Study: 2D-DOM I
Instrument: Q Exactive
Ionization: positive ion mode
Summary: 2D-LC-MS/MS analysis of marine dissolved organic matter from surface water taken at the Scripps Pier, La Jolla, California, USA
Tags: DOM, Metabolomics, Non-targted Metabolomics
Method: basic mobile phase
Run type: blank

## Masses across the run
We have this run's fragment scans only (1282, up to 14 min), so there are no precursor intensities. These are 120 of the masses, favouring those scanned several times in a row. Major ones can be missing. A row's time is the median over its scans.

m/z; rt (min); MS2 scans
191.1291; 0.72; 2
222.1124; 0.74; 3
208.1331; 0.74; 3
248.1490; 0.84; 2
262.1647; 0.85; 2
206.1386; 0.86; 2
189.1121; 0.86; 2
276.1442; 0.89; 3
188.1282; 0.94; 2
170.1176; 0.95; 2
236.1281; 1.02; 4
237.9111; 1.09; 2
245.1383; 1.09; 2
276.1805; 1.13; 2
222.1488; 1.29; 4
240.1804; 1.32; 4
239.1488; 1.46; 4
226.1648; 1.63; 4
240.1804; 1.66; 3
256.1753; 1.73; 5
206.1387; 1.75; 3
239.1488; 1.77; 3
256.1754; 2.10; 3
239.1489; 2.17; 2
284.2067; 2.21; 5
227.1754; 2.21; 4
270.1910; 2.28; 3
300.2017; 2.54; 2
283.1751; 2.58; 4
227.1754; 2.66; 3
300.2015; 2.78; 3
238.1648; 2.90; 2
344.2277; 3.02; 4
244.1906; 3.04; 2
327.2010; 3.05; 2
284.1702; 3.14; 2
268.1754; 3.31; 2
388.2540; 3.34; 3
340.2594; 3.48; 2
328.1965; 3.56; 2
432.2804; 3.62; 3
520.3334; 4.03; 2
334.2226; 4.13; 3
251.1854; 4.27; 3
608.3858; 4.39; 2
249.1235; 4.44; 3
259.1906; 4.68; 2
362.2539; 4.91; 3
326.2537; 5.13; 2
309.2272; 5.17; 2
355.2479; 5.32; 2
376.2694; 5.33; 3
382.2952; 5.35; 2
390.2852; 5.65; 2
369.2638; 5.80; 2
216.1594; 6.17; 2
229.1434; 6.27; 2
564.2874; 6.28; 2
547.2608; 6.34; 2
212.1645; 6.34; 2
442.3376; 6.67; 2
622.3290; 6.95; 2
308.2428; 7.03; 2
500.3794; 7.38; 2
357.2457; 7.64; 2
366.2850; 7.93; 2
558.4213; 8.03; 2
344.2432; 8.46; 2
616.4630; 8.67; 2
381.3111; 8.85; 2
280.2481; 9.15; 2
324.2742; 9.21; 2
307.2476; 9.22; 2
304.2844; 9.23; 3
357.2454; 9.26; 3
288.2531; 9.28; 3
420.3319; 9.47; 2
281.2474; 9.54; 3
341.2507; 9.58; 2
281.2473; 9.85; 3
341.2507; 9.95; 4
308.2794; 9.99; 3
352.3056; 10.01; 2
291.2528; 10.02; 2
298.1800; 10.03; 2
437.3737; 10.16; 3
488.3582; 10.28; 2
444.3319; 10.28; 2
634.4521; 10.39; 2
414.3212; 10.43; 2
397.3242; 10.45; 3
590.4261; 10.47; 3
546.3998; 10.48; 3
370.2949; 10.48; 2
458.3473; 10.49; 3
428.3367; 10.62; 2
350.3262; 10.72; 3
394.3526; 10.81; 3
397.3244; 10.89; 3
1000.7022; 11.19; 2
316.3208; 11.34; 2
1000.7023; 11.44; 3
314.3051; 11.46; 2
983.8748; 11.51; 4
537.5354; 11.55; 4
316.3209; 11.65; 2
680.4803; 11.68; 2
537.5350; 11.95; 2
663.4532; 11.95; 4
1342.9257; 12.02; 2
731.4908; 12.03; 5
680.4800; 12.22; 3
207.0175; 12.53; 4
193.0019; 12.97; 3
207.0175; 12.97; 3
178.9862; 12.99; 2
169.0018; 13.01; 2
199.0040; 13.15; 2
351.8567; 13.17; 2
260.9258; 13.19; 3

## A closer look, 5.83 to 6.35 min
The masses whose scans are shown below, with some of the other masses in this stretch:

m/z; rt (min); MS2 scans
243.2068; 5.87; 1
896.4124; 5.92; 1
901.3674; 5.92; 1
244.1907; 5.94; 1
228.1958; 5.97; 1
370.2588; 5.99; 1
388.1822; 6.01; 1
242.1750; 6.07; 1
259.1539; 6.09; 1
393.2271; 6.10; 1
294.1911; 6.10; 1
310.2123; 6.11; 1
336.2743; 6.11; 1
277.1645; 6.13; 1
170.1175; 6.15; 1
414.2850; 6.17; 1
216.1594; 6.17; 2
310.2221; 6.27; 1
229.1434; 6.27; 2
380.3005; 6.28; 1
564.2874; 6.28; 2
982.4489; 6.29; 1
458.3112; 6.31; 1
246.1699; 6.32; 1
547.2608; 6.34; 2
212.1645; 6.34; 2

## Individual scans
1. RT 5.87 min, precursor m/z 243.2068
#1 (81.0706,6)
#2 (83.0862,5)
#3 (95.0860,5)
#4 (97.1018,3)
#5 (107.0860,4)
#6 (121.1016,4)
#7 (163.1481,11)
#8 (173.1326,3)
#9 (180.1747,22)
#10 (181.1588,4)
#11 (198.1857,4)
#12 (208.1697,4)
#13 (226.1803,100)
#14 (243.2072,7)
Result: Ion C13H27N2O2+, likely [M+H]+ of C13H26N2O2; structure open. (p = 0.90). Class: Fatty Acyls.
Peak assignments: 243.2072 = C13H27N2O2+ precursor | 226.1803 = C13H24NO2+ (NH3 lost) | 198.1857 = C12H24NO+ (CH3NO lost) | 180.1747 = C12H22N+ (CH5NO2 lost) | 163.1481 = C12H19+ | 121.1016 = C9H13+ | 95.0860 = C7H11+ | 83.0862 = C6H11+ | 81.0706 = C6H9+
Chance of each structure for C13H26N2O2 [M+H]+: tridecanediamide, NC(=O)CCCCCCCCCCCC(N)=O 0.39 | not listed 0.61

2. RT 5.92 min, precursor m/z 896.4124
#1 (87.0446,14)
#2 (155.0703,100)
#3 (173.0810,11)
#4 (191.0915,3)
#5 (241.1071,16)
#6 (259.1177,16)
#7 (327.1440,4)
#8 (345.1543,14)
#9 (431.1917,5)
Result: [M+NH4]+ of C40H62O21, probably CC(O)CC(=O)OC(C)CC(=O)OC(C)CC(=O)OC(C)CC(=O)OC(C)CC(=O)OC(C)CC(=O)OC(C)CC(=O)OC(C)CC(=O)OC(C)CC(=O)OC(C)CC(=O)O. (p = 0.71).
Peak assignments: 431.1917 = C20H31O10+ | 345.1543 = C16H25O8+ | 259.1177 = C12H19O6+ | 241.1071 = C12H17O5+ | 173.0810 = C8H13O4+ | 155.0703 = C8H11O3+ | 87.0446 = C4H7O2+
Chance of each structure for C40H62O21 [M+NH4]+: CC(O)CC(=O)OC(C)CC(=O)OC(C)CC(=O)OC(C)CC(=O)OC(C)CC(=O)OC(C)CC(=O)OC(C)CC(=O)OC(C)CC(=O)OC(C)CC(=O)OC(C)CC(=O)O 0.71 | not listed 0.29

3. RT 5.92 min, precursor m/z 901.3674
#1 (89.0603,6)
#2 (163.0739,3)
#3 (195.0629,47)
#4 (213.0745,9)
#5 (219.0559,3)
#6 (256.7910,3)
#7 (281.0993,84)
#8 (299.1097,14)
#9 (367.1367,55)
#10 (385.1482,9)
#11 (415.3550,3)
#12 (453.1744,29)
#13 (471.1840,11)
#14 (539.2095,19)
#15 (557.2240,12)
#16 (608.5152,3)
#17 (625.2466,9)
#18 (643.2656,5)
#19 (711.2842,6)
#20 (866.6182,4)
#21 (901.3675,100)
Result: Elutes with scan 2, and together they fit one molecule, C40H62O21, as [M+NH4]+ there and [M+Na]+ here. The ion is then C40H62NaO21+.
Peak assignments: 901.3675 = C40H62NaO21+ precursor | 711.2842 = C32H48NaO16+ | 643.2656 = C23H47O20+ | 625.2466 = C28H42NaO14+ | 557.2240 = C26H37O13+ | 471.1840 = C20H32NaO11+ | 453.1744 = C20H30NaO10+ | 385.1482 = C16H26NaO9+ | 367.1367 = C16H24NaO8+ | 213.0745 = C8H14NaO5+ | 195.0629 = C8H12NaO4+ | 89.0603 = C4H9O2+

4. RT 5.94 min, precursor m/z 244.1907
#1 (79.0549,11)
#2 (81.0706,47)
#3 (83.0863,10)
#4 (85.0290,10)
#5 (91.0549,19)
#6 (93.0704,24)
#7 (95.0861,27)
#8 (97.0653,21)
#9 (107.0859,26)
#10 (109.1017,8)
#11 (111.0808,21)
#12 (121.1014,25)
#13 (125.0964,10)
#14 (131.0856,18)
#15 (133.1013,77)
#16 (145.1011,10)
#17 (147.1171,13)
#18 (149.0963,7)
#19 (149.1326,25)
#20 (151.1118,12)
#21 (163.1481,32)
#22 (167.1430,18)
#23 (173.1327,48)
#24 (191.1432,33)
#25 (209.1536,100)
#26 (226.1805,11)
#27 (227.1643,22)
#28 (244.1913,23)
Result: Composition C13H26NO3+; not identified further. (p = 1.00).
Peak assignments: 244.1913 = C13H26NO3+ precursor | 227.1643 = C13H23O3+ (NH3 lost) | 226.1805 = C13H24NO2+ (H2O lost) | 209.1536 = C13H21O2+ (H2O + NH3 lost) | 191.1432 = C13H19O+ (2 H2O + NH3 lost) | 173.1327 = C13H17+ | 167.1430 = C11H19O+ (C2H7NO2 lost) | 163.1481 = C12H19+ | 151.1118 = C10H15O+ | 149.1326 = C11H17+ | 149.0963 = C10H13O+ | 147.1171 = C11H15+ | 145.1011 = C11H13+ | 133.1013 = C10H13+ | 131.0856 = C10H11+ | 125.0964 = C8H13O+ | 121.1014 = C9H13+ | 111.0808 = C7H11O+ | 109.1017 = C8H13+ | 107.0859 = C8H11+ | 97.0653 = C6H9O+ | 95.0861 = C7H11+ | 93.0704 = C7H9+ | 91.0549 = C7H7+ | 85.0290 = C4H5O2+ | 83.0863 = C6H11+ | 81.0706 = C6H9+ | 79.0549 = C6H7+
Chance of each structure for C13H25NO3 [M+H]+: 13-amino-13-oxotridecanoic acid, NC(=O)CCCCCCCCCCCC(=O)O (in silico) 0.13 | not listed 0.87

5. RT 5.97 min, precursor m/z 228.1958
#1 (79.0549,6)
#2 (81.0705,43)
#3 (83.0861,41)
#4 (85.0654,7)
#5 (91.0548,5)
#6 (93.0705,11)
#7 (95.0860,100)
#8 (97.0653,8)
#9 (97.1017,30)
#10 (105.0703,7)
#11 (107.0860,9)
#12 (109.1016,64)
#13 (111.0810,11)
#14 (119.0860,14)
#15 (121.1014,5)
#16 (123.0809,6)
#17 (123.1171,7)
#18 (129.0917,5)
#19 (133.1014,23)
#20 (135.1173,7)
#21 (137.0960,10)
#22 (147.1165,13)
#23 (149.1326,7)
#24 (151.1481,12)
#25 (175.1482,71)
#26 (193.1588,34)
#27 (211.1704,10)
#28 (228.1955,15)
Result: Composition C13H26NO2+; not identified further. (p = 1.00). Class: Fatty Acyls.
Peak assignments: 228.1955 = C13H26NO2+ precursor | 211.1704 = C13H23O2+ (NH3 lost) | 193.1588 = C13H21O+ (H2O + NH3 lost) | 175.1482 = C13H19+ (2 H2O + NH3 lost) | 151.1481 = C11H19+ (C2H7NO2 lost) | 149.1326 = C11H17+ | 147.1165 = C11H15+ | 135.1173 = C10H15+ | 133.1014 = C10H13+ | 129.0917 = C7H13O2+ (C6H13N lost) | 123.1171 = C9H15+ | 123.0809 = C8H11O+ | 121.1014 = C9H13+ | 119.0860 = C9H11+ | 111.0810 = C7H11O+ | 109.1016 = C8H13+ | 107.0860 = C8H11+ | 105.0703 = C8H9+ | 97.1017 = C7H13+ | 97.0653 = C6H9O+ | 95.0860 = C7H11+ | 93.0705 = C7H9+ | 91.0548 = C7H7+ | 85.0654 = C5H9O+ | 83.0861 = C6H11+ | 81.0705 = C6H9+ | 79.0549 = C6H7+

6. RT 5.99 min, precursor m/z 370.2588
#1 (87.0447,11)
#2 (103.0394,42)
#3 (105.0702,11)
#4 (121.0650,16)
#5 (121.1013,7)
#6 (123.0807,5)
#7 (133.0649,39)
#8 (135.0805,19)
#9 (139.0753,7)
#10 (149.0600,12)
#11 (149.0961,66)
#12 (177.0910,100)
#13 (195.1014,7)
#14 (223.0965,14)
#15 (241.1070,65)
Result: Ion C20H36NO5+, likely [M+NH4]+ of C20H32O5; structure open. (p = 0.85).
Peak assignments: 241.1070 = C12H17O5+ | 195.1014 = C11H15O3+ | 177.0910 = C11H13O2+ | 149.0961 = C10H13O+ | 149.0600 = C9H9O2+ | 139.0753 = C8H11O2+ | 135.0805 = C9H11O+ | 133.0649 = C9H9O+ | 123.0807 = C8H11O+ | 121.1013 = C9H13+ | 121.0650 = C8H9O+ | 105.0702 = C8H9+ | 103.0394 = C4H7O3+ | 87.0447 = C4H7O2+
Chance of each structure for C20H32O5 [M+NH4]+: CC(C)(C)CC(C)(C)c1ccc(OCCOCCOCC(=O)O)cc1 (in silico) 0.13 | CCCCCC(C)(C)c1ccc(OCCOCCOCC(=O)O)cc1 0.10 | 2-[2-[2-(4-octylphenoxy)ethoxy]ethoxy]acetic acid, CCCCCCCCc1ccc(OCCOCCOCC(=O)O)cc1 0.03 | not listed 0.74

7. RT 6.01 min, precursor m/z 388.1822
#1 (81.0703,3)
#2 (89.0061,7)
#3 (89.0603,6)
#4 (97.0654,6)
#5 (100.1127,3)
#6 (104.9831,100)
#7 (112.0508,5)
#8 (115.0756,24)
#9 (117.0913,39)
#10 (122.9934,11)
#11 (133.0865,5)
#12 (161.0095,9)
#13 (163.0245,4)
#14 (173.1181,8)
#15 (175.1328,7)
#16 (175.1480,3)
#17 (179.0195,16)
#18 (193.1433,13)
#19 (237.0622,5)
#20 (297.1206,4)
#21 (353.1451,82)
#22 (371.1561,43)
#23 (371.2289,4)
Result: Ion C15H34NO6S2+, likely [M+NH4]+ of C15H30O6S2; structure open. (p = 0.89).
Peak assignments: 371.1561 = C15H31O6S2+ (NH3 lost) | 353.1451 = C15H29O5S2+ (H2O + NH3 lost) | 193.1433 = C9H21O4+ | 179.0195 = C6H11O2S2+ | 175.1328 = C9H19O3+ | 173.1181 = C9H17O3+ | 133.0865 = C6H13O3+ | 117.0913 = C6H13O2+ | 115.0756 = C6H11O2+ | 97.0654 = C6H9O+ | 89.0603 = C4H9O2+ | 89.0061 = C3H5OS+

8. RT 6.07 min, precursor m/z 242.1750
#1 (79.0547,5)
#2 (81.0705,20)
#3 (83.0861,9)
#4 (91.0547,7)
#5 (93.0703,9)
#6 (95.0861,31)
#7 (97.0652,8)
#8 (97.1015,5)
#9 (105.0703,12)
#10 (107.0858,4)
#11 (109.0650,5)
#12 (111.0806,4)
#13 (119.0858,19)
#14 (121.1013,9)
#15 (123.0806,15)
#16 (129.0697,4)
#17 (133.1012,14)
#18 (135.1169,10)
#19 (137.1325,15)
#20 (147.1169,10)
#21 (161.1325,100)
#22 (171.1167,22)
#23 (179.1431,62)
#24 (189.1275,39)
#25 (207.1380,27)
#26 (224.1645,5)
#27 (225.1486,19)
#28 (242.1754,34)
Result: Composition C13H24NO3+; not identified further. (p = 0.99).
Peak assignments: 242.1754 = C13H24NO3+ precursor | 225.1486 = C13H21O3+ (NH3 lost) | 224.1645 = C13H22NO2+ (H2O lost) | 207.1380 = C13H19O2+ (H2O + NH3 lost) | 189.1275 = C13H17O+ (2 H2O + NH3 lost) | 179.1431 = C12H19O+ (CH5NO2 lost) | 171.1167 = C13H15+ | 161.1325 = C12H17+ | 147.1169 = C11H15+ | 137.1325 = C10H17+ | 135.1169 = C10H15+ | 133.1012 = C10H13+ | 123.0806 = C8H11O+ | 121.1013 = C9H13+ | 119.0858 = C9H11+ | 109.0650 = C7H9O+ | 107.0858 = C8H11+ | 105.0703 = C8H9+ | 97.1015 = C7H13+ | 97.0652 = C6H9O+ | 95.0861 = C7H11+ | 93.0703 = C7H9+ | 91.0547 = C7H7+ | 83.0861 = C6H11+ | 81.0705 = C6H9+ | 79.0547 = C6H7+

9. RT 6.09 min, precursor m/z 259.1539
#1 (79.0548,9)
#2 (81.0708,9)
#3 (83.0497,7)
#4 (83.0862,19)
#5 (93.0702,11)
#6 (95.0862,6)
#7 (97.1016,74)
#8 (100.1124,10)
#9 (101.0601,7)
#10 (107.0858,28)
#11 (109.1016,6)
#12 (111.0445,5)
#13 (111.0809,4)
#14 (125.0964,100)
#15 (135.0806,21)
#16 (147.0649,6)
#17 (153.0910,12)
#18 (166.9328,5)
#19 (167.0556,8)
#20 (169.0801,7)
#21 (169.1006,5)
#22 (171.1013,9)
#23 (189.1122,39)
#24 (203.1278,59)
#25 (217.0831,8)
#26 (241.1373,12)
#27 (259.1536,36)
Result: Composition C13H23O5+; not identified further. Possibly formed in the source. (p = 1.00).
Peak assignments: 259.1536 = C13H23O5+ precursor | 203.1278 = C10H19O4+ (C3H4O lost) | 189.1122 = C9H17O4+ (C4H6O lost) | 171.1013 = C9H15O3+ (C4H8O2 lost) | 153.0910 = C9H13O2+ | 147.0649 = C6H11O4+ | 135.0806 = C9H11O+ | 125.0964 = C8H13O+ | 111.0809 = C7H11O+ | 111.0445 = C6H7O2+ | 109.1016 = C8H13+ | 107.0858 = C8H11+ | 101.0601 = C5H9O2+ | 97.1016 = C7H13+ | 95.0862 = C7H11+ | 93.0702 = C7H9+ | 83.0862 = C6H11+ | 83.0497 = C5H7O+ | 81.0708 = C6H9+ | 79.0548 = C6H7+

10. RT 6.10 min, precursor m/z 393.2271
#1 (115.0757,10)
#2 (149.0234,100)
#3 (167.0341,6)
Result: Composition C22H33O6+; not identified further. (p = 0.99).
Peak assignments: 167.0341 = C8H7O4+ | 149.0234 = C8H5O3+ | 115.0757 = C6H11O2+

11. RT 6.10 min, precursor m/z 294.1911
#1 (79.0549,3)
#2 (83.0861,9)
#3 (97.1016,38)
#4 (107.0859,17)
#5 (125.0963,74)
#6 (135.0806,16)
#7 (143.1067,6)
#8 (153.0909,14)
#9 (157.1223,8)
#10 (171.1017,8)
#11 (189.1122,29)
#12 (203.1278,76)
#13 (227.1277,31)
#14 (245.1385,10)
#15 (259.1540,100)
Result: Ion C13H28NO6+, likely [M+NH4]+ of C13H24O6; structure open. (p = 0.98).
Peak assignments: 259.1540 = C13H23O5+ (H2O + NH3 lost) | 245.1385 = C12H21O5+ | 227.1277 = C12H19O4+ | 203.1278 = C10H19O4+ (C3H9NO2 lost) | 189.1122 = C9H17O4+ | 157.1223 = C9H17O2+ | 153.0909 = C9H13O2+ | 143.1067 = C8H15O2+ | 135.0806 = C9H11O+ | 125.0963 = C8H13O+ | 107.0859 = C8H11+ | 97.1016 = C7H13+ | 83.0861 = C6H11+
Chance of each structure for C13H24O6 [M+NH4]+: 9-O-(2,3-dihydroxypropyl) 1-O-methyl nonanedioate, COC(=O)CCCCCCCC(=O)OCC(O)CO (in silico) 0.09 | COC(=O)CCCCCCCC(=O)OC(CO)CO (in silico) 0.03 | not listed 0.88

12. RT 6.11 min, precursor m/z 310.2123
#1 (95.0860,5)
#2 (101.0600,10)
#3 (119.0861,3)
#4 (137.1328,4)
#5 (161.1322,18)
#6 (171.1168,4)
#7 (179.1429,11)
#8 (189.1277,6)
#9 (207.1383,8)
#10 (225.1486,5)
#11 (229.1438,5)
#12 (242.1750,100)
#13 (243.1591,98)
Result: Ion C16H28N3O3+, likely [M+H]+ of C16H27N3O3; structure open. (p = 0.81).
Peak assignments: 242.1750 = C13H24NO3+ (C3H4N2 lost) | 225.1486 = C13H21O3+ (C3H7N3 lost) | 207.1383 = C13H19O2+ | 189.1277 = C13H17O+ | 179.1429 = C12H19O+ | 161.1322 = C12H17+ | 101.0600 = C5H9O2+ | 95.0860 = C7H11+

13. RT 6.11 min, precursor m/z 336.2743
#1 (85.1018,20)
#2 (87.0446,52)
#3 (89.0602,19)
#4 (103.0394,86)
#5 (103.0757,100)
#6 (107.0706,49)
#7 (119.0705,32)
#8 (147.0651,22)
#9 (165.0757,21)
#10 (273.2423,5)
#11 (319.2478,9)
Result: Ion C17H38NO5+, likely [M+NH4]+ of C17H34O5; structure open. (p = 0.88).
Peak assignments: 319.2478 = C17H35O5+ (NH3 lost) | 273.2423 = C16H33O3+ (CH5NO2 lost) | 165.0757 = C6H13O5+ | 147.0651 = C6H11O4+ | 119.0705 = C5H11O3+ | 107.0706 = C4H11O3+ | 103.0757 = C5H11O2+ | 103.0394 = C4H7O3+ | 87.0446 = C4H7O2+ | 85.1018 = C6H13+
Chance of each structure for C17H34O5 [M+NH4]+: 2-[2-(2-undecoxyethoxy)ethoxy]acetic acid, CCCCCCCCCCCOCCOCCOCC(=O)O 0.43 | not listed 0.57

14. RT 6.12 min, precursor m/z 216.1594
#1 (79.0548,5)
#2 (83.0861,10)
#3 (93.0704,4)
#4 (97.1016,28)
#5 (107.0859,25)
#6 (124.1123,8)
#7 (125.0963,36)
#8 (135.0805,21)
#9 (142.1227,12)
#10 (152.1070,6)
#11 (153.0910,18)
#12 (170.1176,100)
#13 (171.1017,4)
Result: Ion C11H22NO3+, likely [M+H]+ of C11H21NO3; structure open. (p = 0.97). Class: Fatty Acyls.
Peak assignments: 171.1017 = C9H15O3+ (C2H7N lost) | 170.1176 = C9H16NO2+ (C2H6O lost) | 153.0910 = C9H13O2+ | 152.1070 = C9H14NO+ | 142.1227 = C8H16NO+ (C3H6O2 lost) | 135.0805 = C9H11O+ | 125.0963 = C8H13O+ (C3H9NO2 lost) | 124.1123 = C8H14N+ (C3H8O3 lost) | 107.0859 = C8H11+ | 97.1016 = C7H13+ | 93.0704 = C7H9+ | 83.0861 = C6H11+ | 79.0548 = C6H7+
Chance of each structure for C11H21NO3 [M+H]+: ethyl 9-amino-9-oxononanoate, CCOC(=O)CCCCCCCC(N)=O 0.24 | not listed 0.76

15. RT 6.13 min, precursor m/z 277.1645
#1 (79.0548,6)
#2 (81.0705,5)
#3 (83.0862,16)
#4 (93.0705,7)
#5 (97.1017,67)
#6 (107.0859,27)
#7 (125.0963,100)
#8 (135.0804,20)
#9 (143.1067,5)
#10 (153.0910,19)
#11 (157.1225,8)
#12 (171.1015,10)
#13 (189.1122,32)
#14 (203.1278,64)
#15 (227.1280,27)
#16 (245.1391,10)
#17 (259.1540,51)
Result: Elutes with scan 11, and together they fit one molecule, C13H24O6, as [M+NH4]+ there and [M+H]+ here. That would make the ion C13H25O6+.
Peak assignments: 259.1540 = C13H23O5+ (H2O lost) | 245.1391 = C12H21O5+ (CH4O lost) | 227.1280 = C12H19O4+ | 203.1278 = C10H19O4+ (C3H6O2 lost) | 189.1122 = C9H17O4+ (C4H8O2 lost) | 171.1015 = C9H15O3+ | 157.1225 = C9H17O2+ | 143.1067 = C8H15O2+ | 135.0804 = C9H11O+ | 125.0963 = C8H13O+ | 107.0859 = C8H11+ | 97.1017 = C7H13+ | 93.0705 = C7H9+ | 83.0862 = C6H11+ | 81.0705 = C6H9+ | 79.0548 = C6H7+
Chance of each structure for C13H24O6 [M+H]+: 9-O-(2,3-dihydroxypropyl) 1-O-methyl nonanedioate, COC(=O)CCCCCCCC(=O)OCC(O)CO (in silico) 0.14 | not listed 0.86

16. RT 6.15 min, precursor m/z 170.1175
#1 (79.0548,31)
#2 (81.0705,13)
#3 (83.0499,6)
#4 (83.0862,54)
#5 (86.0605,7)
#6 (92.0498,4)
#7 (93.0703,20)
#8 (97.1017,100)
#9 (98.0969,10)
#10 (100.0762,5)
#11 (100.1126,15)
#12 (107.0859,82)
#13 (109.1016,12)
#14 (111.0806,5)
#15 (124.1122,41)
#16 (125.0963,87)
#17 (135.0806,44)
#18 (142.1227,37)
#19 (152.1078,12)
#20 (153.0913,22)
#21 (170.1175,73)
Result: Composition C9H16NO2+; not identified further. Possibly formed in the source. (p = 1.00).
Peak assignments: 170.1175 = C9H16NO2+ precursor | 153.0913 = C9H13O2+ (NH3 lost) | 152.1078 = C9H14NO+ (H2O lost) | 142.1227 = C8H16NO+ (CO lost) | 135.0806 = C9H11O+ (H2O + NH3 lost) | 125.0963 = C8H13O+ (CH3NO lost) | 124.1122 = C8H14N+ (CH2O2 lost) | 111.0806 = C7H11O+ (C2H5NO lost) | 109.1016 = C8H13+ (CH3NO2 lost) | 107.0859 = C8H11+ (CH5NO2 lost) | 100.1126 = C6H14N+ (C3H2O2 lost) | 100.0762 = C5H10NO+ (C4H6O lost) | 98.0969 = C6H12N+ (C3H4O2 lost) | 97.1017 = C7H13+ (C2H3NO2 lost) | 93.0703 = C7H9+ (C2H7NO2 lost) | 86.0605 = C4H8NO+ (C5H8O lost) | 83.0862 = C6H11+ (C3H5NO2 lost) | 83.0499 = C5H7O+ (C4H9NO lost) | 81.0705 = C6H9+ (C3H7NO2 lost) | 79.0548 = C6H7+ (C3H9NO2 lost)

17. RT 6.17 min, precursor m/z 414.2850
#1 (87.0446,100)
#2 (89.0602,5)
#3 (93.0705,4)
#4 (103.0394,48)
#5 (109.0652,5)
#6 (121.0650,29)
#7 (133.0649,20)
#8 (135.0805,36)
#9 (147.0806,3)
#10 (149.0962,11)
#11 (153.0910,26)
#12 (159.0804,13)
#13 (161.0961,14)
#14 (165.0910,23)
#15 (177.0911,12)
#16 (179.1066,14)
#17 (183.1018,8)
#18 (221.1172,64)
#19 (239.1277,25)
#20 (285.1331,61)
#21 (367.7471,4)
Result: Ion C22H40NO6+, likely [M+NH4]+ of C22H36O6; structure open. (p = 0.87).
Peak assignments: 285.1331 = C14H21O6+ | 239.1277 = C13H19O4+ | 221.1172 = C13H17O3+ | 183.1018 = C10H15O3+ | 179.1066 = C11H15O2+ | 177.0911 = C11H13O2+ | 165.0910 = C10H13O2+ | 161.0961 = C11H13O+ | 159.0804 = C11H11O+ | 153.0910 = C9H13O2+ | 149.0962 = C10H13O+ | 135.0805 = C9H11O+ | 133.0649 = C9H9O+ | 121.0650 = C8H9O+ | 109.0652 = C7H9O+ | 103.0394 = C4H7O3+ | 87.0446 = C4H7O2+
Chance of each structure for C22H36O6 [M+NH4]+: CC(C)(C)CC(C)(C)c1ccc(OCCOCCOCCOCC(=O)O)cc1 (in silico) 0.11 | 2-[2-[2-[2-(4-octylphenoxy)ethoxy]ethoxy]ethoxy]acetic acid, CCCCCCCCc1ccc(OCCOCCOCCOCC(=O)O)cc1 0.08 | CCCCCC(C)(C)c1ccc(OCCOCCOCCOCC(=O)O)cc1 0.05 | not listed 0.76

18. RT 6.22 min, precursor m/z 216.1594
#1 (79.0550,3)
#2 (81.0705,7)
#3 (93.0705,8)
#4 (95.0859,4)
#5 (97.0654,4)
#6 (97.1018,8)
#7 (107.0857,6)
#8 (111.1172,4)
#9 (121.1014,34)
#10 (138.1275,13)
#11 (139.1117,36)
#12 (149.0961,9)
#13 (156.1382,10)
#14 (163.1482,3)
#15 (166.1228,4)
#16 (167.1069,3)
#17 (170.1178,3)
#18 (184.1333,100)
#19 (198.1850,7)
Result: Ion C11H22NO3+, likely [M+H]+ of C11H21NO3; structure open. (p = 0.99). Class: Fatty Acyls.
Peak assignments: 184.1333 = C10H18NO2+ (CH4O lost) | 156.1382 = C9H18NO+ (C2H4O2 lost) | 149.0961 = C10H13O+ | 139.1117 = C9H15O+ (C2H7NO2 lost) | 138.1275 = C9H16N+ (C2H6O3 lost) | 121.1014 = C9H13+ | 111.1172 = C8H15+ | 107.0857 = C8H11+ | 97.1018 = C7H13+ | 95.0859 = C7H11+ | 93.0705 = C7H9+ | 81.0705 = C6H9+

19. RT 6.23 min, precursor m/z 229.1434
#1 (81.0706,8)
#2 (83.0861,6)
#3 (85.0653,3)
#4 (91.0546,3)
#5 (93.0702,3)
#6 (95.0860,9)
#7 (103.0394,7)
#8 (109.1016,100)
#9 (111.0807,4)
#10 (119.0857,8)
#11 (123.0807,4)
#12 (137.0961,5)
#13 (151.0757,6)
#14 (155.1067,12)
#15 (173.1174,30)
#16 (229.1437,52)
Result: Ion C12H21O4+, likely [M+H]+ of C12H20O4; structure open. (p = 0.92).
Peak assignments: 229.1437 = C12H21O4+ precursor | 173.1174 = C9H17O3+ (C3H4O lost) | 155.1067 = C9H15O2+ (C3H6O2 lost) | 151.0757 = C9H11O2+ | 137.0961 = C9H13O+ (C3H8O3 lost) | 119.0857 = C9H11+ | 111.0807 = C7H11O+ | 109.1016 = C8H13+ | 103.0394 = C4H7O3+ | 95.0860 = C7H11+ | 83.0861 = C6H11+ | 81.0706 = C6H9+

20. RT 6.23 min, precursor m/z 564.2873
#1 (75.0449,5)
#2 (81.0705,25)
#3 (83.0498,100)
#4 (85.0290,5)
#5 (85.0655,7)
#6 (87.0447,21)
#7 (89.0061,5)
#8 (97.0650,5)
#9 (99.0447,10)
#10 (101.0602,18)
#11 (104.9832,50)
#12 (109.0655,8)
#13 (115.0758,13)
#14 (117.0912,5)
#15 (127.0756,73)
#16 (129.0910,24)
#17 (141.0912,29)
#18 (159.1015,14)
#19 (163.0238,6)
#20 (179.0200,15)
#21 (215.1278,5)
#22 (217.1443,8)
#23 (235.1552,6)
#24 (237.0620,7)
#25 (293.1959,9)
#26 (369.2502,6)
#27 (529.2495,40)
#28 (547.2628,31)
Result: Neutral losses: NH3 to 547.2628. By mass alone: 141.0912 C8H13O2+, 129.0910 C7H13O2+, 127.0756 C7H11O2+, 117.0912 C6H13O2+, 115.0758 C6H11O2+, 109.0655 C7H9O+, 101.0602 C5H9O2+, 99.0447 C5H7O2+, 87.0447 C4H7O2+, 85.0655 C5H9O+, 85.0290 C4H5O2+, 83.0498 C5H7O+, 81.0705 C6H9+. No confident formula. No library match.

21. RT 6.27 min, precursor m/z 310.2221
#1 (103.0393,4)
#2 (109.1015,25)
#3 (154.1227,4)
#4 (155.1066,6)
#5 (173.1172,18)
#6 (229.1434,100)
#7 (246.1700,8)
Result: Tentative formulas, best first: C14H32NO6+, score 0.89. If right, neutral C14H28O6, [M+NH4]+. If C14H32NO6+: fragments: 246.1700 C12H24NO4+, 229.1434 C12H21O4+, 155.1066 C9H15O2+, 154.1227 C9H16NO+, 109.1015 C8H13+, 103.0393 C4H7O3+. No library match.

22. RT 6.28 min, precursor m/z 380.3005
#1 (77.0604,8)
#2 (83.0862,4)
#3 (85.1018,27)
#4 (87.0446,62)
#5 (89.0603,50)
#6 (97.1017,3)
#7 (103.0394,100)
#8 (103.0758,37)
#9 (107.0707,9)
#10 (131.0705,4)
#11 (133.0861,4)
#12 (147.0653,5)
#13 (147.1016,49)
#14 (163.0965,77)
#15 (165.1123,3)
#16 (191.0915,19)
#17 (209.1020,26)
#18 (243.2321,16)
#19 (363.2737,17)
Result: Ion C19H42NO6+, likely [M+NH4]+ of C19H38O6; structure open. (p = 0.96). Class: Carboxylic acids and derivatives.
Peak assignments: 243.2321 = C15H31O2+ | 209.1020 = C8H17O6+ | 191.0915 = C8H15O5+ | 163.0965 = C7H15O4+ | 147.1016 = C7H15O3+ | 147.0653 = C6H11O4+ | 133.0861 = C6H13O3+ | 107.0707 = C4H11O3+ | 103.0758 = C5H11O2+ | 103.0394 = C4H7O3+ | 89.0603 = C4H9O2+ | 87.0446 = C4H7O2+ | 85.1018 = C6H13+ | 77.0604 = C3H9O2+
Chance of each structure for C19H38O6 [M+NH4]+: 2-[2-[2-(2-undecoxyethoxy)ethoxy]ethoxy]acetic acid, CCCCCCCCCCCOCCOCCOCCOCC(=O)O 0.41 | not listed 0.59

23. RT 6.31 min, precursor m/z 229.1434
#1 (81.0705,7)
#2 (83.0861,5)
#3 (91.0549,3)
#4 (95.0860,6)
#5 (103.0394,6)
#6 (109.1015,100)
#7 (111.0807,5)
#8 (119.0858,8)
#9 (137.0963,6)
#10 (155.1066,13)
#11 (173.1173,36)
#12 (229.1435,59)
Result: Composition C12H21O4+; not identified further. (p = 1.00).
Peak assignments: 229.1435 = C12H21O4+ precursor | 173.1173 = C9H17O3+ (C3H4O lost) | 155.1066 = C9H15O2+ (C3H6O2 lost) | 137.0963 = C9H13O+ (C3H8O3 lost) | 119.0858 = C9H11+ | 111.0807 = C7H11O+ | 109.1015 = C8H13+ | 103.0394 = C4H7O3+ | 95.0860 = C7H11+ | 83.0861 = C6H11+ | 81.0705 = C6H9+

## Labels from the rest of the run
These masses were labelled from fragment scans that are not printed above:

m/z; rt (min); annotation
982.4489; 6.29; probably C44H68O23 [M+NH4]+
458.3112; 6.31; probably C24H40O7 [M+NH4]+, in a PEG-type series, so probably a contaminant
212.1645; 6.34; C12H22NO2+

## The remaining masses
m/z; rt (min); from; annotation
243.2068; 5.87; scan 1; probably C13H26N2O2 [M+H]+
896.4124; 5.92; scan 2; likely CC(O)CC(=O)OC(C)CC(=O)OC(C)CC(=O)OC(C)CC(=O)OC(C)CC(=O)OC(C)CC(=O)OC(C)CC(=O)OC(C)CC(=O)OC(C)CC(=O)OC(C)CC(=O)O, C40H62O21 [M+NH4]+
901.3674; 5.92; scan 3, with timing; probably [M+Na]+ of the molecule that gives 896.4124 (C40H62O21)
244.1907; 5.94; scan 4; C13H26NO3+
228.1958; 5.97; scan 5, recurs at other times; C13H26NO2+ (perhaps background, or a peak's tail)
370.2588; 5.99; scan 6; probably C20H32O5 [M+NH4]+, in a PEG-type series, so probably a contaminant
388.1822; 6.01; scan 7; probably C15H30O6S2 [M+NH4]+
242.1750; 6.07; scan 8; C13H24NO3+
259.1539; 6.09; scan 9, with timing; probably [M+H-H2O]+ of the molecule that gives 277.1645 (C13H24O6)
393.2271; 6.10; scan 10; C22H33O6+
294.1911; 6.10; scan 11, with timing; probably [M+NH4]+ of the molecule that gives 277.1645 (C13H24O6)
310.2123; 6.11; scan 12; probably C16H27N3O3 [M+H]+
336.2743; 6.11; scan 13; probably C17H34O5 [M+NH4]+
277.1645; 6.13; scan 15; probably C13H24O6 [M+H]+
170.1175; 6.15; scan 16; C9H16NO2+
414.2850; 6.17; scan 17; probably C22H36O6 [M+NH4]+, in a PEG-type series, so probably a contaminant
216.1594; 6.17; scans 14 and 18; probably C11H21NO3 [M+H]+
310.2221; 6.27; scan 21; unknown
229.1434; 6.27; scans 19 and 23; probably C12H20O4 [M+H]+
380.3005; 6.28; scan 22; probably C19H38O6 [M+NH4]+
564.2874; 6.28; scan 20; unknown
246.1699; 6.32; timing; probably [M+NH4]+ of the molecule that gives 229.1434 (C12H20O4)
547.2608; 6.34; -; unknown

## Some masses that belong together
- At 5.92 min, 2 masses probably come from one molecule, likely CC(O)CC(=O)OC(C)CC(=O)OC(C)CC(=O)OC(C)CC(=O)OC(C)CC(=O)OC(C)CC(=O)OC(C)CC(=O)OC(C)CC(=O)OC(C)CC(=O)OC(C)CC(=O)O (C40H62O21): 896.4124 [M+NH4]+ and 901.3674 [M+Na]+.
- At 6.13 min, 3 masses probably come from one molecule, C13H24O6: 277.1645 [M+H]+, 294.1911 [M+NH4]+ and 259.1539 [M+H-H2O]+.
- At 6.27 min, 2 masses probably come from one molecule, C12H20O4: 229.1434 [M+H]+ and 246.1699 [M+NH4]+.